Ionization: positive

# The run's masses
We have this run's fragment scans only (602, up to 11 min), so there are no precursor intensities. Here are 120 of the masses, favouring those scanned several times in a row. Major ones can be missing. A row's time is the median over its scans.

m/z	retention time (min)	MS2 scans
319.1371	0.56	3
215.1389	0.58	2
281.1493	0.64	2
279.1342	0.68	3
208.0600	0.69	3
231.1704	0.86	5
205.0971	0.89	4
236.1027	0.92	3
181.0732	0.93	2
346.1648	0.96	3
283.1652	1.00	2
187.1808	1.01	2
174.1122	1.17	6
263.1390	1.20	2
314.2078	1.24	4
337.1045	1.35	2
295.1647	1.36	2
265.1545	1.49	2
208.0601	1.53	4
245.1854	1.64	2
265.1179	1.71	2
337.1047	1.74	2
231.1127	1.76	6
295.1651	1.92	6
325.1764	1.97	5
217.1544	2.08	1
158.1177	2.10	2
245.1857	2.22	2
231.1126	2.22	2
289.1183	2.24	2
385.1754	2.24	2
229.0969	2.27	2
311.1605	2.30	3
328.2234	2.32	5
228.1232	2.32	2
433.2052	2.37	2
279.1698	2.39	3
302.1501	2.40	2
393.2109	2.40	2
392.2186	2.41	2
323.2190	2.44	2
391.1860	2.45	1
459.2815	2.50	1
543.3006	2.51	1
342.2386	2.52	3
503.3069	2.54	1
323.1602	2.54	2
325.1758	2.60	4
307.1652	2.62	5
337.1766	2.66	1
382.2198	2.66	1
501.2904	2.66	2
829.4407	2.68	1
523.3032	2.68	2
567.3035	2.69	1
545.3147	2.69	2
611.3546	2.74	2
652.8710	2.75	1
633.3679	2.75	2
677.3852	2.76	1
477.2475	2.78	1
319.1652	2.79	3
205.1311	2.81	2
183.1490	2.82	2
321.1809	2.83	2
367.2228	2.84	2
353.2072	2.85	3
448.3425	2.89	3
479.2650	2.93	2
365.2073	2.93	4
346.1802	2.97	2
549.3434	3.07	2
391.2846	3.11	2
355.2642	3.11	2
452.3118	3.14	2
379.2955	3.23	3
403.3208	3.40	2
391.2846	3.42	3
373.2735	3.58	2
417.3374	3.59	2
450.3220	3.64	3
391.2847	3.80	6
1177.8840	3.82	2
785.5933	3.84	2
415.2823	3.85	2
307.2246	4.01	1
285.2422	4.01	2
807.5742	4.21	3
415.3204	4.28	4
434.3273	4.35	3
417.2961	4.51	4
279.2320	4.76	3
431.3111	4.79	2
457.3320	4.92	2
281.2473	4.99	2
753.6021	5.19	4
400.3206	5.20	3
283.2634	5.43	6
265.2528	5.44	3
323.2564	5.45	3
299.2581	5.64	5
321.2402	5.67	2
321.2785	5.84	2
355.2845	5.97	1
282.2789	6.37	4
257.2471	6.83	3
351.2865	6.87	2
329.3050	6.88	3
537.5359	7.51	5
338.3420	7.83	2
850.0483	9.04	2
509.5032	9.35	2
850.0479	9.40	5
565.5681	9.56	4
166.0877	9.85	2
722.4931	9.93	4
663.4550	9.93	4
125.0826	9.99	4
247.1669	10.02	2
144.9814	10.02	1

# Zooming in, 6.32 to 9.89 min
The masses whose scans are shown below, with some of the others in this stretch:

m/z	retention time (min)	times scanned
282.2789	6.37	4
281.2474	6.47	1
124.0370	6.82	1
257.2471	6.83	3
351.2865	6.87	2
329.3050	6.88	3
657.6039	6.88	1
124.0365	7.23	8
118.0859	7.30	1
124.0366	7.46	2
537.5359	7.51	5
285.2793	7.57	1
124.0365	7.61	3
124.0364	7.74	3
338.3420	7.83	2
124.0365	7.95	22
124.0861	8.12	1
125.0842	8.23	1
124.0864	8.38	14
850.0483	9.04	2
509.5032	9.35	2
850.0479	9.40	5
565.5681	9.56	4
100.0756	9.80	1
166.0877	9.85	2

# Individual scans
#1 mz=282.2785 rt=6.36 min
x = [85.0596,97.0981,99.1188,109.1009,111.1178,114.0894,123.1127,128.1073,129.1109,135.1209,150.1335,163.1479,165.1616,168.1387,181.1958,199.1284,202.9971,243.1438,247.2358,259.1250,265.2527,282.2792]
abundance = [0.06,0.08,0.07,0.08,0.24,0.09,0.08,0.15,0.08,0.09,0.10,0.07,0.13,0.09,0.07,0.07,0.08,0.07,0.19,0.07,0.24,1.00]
Probably FA 18:1 amide, C18H35NO, as [M+H]+.

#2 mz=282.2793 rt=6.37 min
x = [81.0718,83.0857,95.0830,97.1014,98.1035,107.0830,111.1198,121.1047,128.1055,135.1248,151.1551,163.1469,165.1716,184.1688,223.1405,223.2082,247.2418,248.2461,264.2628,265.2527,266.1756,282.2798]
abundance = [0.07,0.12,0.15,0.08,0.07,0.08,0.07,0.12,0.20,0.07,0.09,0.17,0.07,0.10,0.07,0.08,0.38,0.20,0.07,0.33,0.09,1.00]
Composition C18H36NO+; not identified further.

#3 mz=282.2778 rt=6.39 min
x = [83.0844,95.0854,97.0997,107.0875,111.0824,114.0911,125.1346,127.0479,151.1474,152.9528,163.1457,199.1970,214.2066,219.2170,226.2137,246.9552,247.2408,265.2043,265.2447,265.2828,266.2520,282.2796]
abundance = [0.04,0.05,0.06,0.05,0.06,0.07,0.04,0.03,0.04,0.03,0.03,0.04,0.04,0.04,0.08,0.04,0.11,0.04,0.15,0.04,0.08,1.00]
Composition C18H36NO+; not identified further. A better scan would help confirm this.

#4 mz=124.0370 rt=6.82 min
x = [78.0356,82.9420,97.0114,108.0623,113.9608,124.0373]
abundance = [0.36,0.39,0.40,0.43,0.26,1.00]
Ion formula probably C4H7NNaO2+. A better scan would help confirm this.

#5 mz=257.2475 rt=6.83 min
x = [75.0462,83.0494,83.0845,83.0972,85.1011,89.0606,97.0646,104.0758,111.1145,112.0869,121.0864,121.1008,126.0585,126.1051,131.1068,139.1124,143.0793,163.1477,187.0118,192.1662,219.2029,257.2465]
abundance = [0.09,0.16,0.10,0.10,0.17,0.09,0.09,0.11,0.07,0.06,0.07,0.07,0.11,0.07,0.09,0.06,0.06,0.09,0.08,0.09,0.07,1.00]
Composition C16H33O2+; not identified further.

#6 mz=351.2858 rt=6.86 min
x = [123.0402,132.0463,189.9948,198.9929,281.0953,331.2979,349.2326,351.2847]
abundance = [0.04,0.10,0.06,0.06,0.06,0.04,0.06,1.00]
Ion formula probably C20H40NaO3+. Another ion of the same compound would help confirm this.

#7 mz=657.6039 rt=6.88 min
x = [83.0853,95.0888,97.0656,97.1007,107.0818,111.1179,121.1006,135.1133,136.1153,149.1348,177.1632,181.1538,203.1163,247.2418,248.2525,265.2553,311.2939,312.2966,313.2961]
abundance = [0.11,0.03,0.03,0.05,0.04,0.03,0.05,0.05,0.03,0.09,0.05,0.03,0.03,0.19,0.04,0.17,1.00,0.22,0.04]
Ion formula probably C40H81O6+. Another ion of the same compound would help confirm this. Confidence 0.86.
Peak formulas, by exact mass:
83.0853 C6H11+
97.1007 C7H13+
121.1006 C9H13+
177.1632 C13H21+
247.2418 C18H31+
311.2939 C20H39O2+

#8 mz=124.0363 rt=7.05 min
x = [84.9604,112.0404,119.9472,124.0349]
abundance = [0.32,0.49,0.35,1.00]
Ion formula probably C4H7NNaO2+. A better scan would help confirm this.

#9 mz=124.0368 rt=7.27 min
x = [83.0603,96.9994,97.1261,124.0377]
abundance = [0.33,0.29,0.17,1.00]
Ion formula probably C4H7NNaO2+. A better scan would help confirm this.

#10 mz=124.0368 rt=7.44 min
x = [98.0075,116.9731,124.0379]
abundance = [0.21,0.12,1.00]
Ion formula probably C4H7NNaO2+. A better scan would help confirm this.

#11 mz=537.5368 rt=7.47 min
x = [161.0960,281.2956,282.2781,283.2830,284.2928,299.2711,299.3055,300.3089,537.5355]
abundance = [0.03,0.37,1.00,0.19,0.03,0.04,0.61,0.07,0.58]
Tentatively N-[2-(hexadecanoylamino)ethyl]hexadecanamide, CCCCCCCCCCCCCCCC(=O)NCCNC(=O)CCCCCCCCCCCCCCC or a related isomer (C34H68N2O2, [M+H]+). Confidence 0.66. Likely class: Fatty Acyls.
Peak formulas, by exact mass:
281.2956 C18H37N2+
282.2781 C18H36NO+
299.3055 C18H39N2O+
537.5355 precursor

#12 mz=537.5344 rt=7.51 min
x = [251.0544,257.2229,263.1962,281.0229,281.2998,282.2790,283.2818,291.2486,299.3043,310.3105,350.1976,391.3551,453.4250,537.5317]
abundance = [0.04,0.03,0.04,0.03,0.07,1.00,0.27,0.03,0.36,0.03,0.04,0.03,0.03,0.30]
Tentatively N-[2-(hexadecanoylamino)ethyl]hexadecanamide, CCCCCCCCCCCCCCCC(=O)NCCNC(=O)CCCCCCCCCCCCCCC or a related isomer (C34H68N2O2, [M+H]+). A better scan would help confirm this. Confidence 0.63.
Peak formulas, by exact mass:
282.2790 C18H36NO+
299.3043 C18H39N2O+
537.5317 precursor

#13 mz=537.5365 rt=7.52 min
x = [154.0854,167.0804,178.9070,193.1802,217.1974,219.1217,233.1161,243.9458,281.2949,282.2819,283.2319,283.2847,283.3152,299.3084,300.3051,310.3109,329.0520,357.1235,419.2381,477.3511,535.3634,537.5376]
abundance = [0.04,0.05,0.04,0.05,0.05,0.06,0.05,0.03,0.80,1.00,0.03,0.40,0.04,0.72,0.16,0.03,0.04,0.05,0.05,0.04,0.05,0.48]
Composition C34H69N2O2+; not identified further. A better scan would help confirm this.

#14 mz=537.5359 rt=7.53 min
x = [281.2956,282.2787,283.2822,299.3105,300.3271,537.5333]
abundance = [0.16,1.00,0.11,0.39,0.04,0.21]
Tentatively N-[2-(hexadecanoylamino)ethyl]hexadecanamide, CCCCCCCCCCCCCCCC(=O)NCCNC(=O)CCCCCCCCCCCCCCC or a related isomer (C34H68N2O2, [M+H]+). Confidence 0.66.
Peak formulas, by exact mass:
281.2956 C18H37N2+
282.2787 C18H36NO+
300.3271 C19H42NO+
537.5333 precursor

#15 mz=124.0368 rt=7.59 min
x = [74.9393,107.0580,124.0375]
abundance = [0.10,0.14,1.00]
Ion formula probably C4H7NNaO2+. A better scan would help confirm this.

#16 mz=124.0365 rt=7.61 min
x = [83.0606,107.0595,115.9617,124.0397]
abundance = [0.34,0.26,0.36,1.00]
Ion formula probably C4H7NNaO2+. A better scan would help confirm this.

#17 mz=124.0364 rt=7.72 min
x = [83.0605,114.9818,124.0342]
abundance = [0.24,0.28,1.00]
Ion formula probably C4H7NNaO2+. A better scan would help confirm this.

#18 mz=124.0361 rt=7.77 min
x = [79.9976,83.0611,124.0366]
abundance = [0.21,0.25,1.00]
Ion formula probably C4H7NNaO2+. A better scan would help confirm this.

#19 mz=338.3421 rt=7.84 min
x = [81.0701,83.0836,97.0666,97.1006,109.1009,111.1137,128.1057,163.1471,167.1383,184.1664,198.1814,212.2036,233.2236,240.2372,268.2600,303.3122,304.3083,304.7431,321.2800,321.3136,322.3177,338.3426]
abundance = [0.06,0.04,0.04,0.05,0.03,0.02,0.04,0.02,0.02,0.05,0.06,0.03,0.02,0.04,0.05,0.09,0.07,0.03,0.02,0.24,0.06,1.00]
Probably FA 22:1 amide, C22H43NO, as [M+H]+.

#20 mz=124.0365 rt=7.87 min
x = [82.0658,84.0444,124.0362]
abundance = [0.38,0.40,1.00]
Ion formula probably C4H7NNaO2+. A better scan would help confirm this. Confidence 0.65.
Peak formulas, by exact mass:
84.0444 C4H6NO+ (HNaO lost)
124.0362 precursor

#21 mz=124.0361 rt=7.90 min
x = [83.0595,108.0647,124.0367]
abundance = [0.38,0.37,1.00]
Ion formula probably C4H7NNaO2+. A better scan would help confirm this.

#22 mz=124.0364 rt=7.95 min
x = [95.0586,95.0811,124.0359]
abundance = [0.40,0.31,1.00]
Ion formula probably C4H7NNaO2+. A better scan would help confirm this.

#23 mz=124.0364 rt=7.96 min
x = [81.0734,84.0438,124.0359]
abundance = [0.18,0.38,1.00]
Likely formula C4H7NO2 ([M+Na]+, ion C4H7NNaO2+). A better scan would help confirm this. Confidence 0.71.
Peak formulas, by exact mass:
84.0438 C4H6NO+ (HNaO lost)
124.0359 precursor

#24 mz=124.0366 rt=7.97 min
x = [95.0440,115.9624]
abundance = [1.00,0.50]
Ion formula probably C4H7NNaO2+. A better scan would help confirm this.

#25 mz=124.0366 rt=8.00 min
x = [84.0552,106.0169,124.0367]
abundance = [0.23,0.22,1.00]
Ion formula probably C4H7NNaO2+. A better scan would help confirm this.

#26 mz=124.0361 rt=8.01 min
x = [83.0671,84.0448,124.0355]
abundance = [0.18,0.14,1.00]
Ion formula probably C4H7NNaO2+. A better scan would help confirm this.

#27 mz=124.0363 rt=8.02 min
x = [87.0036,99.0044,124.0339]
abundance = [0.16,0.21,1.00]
Ion formula probably C4H7NNaO2+. A better scan would help confirm this.

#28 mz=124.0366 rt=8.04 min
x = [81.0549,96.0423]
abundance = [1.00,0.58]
Ion formula probably C4H7NNaO2+. A better scan would help confirm this.

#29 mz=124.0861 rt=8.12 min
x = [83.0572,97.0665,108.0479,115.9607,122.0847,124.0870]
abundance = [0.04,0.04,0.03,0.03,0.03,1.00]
Ion formula probably C6H10N3+. A better scan would help confirm this.

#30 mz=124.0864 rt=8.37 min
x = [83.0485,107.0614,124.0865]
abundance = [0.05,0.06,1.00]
Likely formula C6H9N3 ([M+H]+, ion C6H10N3+). A better scan would help confirm this. Confidence 0.80.
Peak formulas, by exact mass:
107.0614 C6H7N2+ (NH3 lost)
124.0865 precursor
Structure candidates for C6H9N3 [M+H]+, most likely first:
32% 2-amino-4,6-dimethylpyrimidine, Cc1cc(C)nc(N)n1
4% 2,5-dimethylpyrimidin-4-amine, Cc1ncc(C)c(N)n1
3% benzene-1,3,5-triamine, Nc1cc(N)cc(N)c1
61% something else

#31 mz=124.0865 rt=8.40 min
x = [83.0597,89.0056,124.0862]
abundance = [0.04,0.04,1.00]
Composition C6H10N3+; not identified further. A better scan would help confirm this. Confidence 0.98.
Peak formulas, by exact mass:
83.0597 C4H7N2+ (C2H3N lost)
124.0862 precursor

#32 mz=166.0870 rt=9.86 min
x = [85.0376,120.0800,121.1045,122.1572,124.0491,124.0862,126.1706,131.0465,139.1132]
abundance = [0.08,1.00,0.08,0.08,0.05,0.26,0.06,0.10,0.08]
Low-mass fragments fit 120.0800 C8H10N+. Often a marker: 120.0800 (phenylalanine immonium); isomers are possible. Tentative formulas, best first: C9H12NO2+ 0.56. The first would be C9H11NO2 as [M+H]+.

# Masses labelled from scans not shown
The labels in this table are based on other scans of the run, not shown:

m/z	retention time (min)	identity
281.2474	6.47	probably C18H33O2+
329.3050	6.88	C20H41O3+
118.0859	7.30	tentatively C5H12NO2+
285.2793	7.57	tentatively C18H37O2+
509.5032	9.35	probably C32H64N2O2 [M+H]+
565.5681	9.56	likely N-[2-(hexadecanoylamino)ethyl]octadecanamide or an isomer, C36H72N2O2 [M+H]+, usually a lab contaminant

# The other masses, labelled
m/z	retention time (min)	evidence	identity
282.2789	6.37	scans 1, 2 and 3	likely FA 18:1 amide, C18H35NO [M+H]+, usually a lab contaminant
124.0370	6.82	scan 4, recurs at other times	tentatively C4H7NNaO2+ (perhaps background, or a peak's tail)
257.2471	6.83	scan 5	probably C16H33O2+
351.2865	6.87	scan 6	tentatively C20H40NaO3+
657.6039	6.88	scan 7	tentatively C40H81O6+
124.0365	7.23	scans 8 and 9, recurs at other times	tentatively C4H7NNaO2+ (perhaps background, or a peak's tail)
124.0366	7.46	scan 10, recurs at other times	tentatively C4H7NNaO2+ (perhaps background, or a peak's tail)
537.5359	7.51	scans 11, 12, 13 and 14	tentatively N-[2-(hexadecanoylamino)ethyl]hexadecanamide or an isomer, C34H68N2O2 [M+H]+, usually a lab contaminant
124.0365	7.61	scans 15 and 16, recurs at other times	tentatively C4H7NNaO2+ (perhaps background, or a peak's tail)
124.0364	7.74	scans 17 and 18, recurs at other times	tentatively C4H7NNaO2+ (perhaps background, or a peak's tail)
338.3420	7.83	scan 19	likely FA 22:1 amide, C22H43NO [M+H]+, usually a lab contaminant
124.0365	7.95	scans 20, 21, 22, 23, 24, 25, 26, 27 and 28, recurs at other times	probably C4H7NO2 [M+Na]+ (perhaps background, or a peak's tail)
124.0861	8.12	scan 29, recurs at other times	tentatively C6H10N3+ (perhaps background, or a peak's tail)
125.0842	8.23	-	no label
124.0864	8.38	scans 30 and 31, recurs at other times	probably C6H9N3 [M+H]+ (perhaps background, or a peak's tail)
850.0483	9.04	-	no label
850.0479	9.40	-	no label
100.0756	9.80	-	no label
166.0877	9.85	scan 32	no label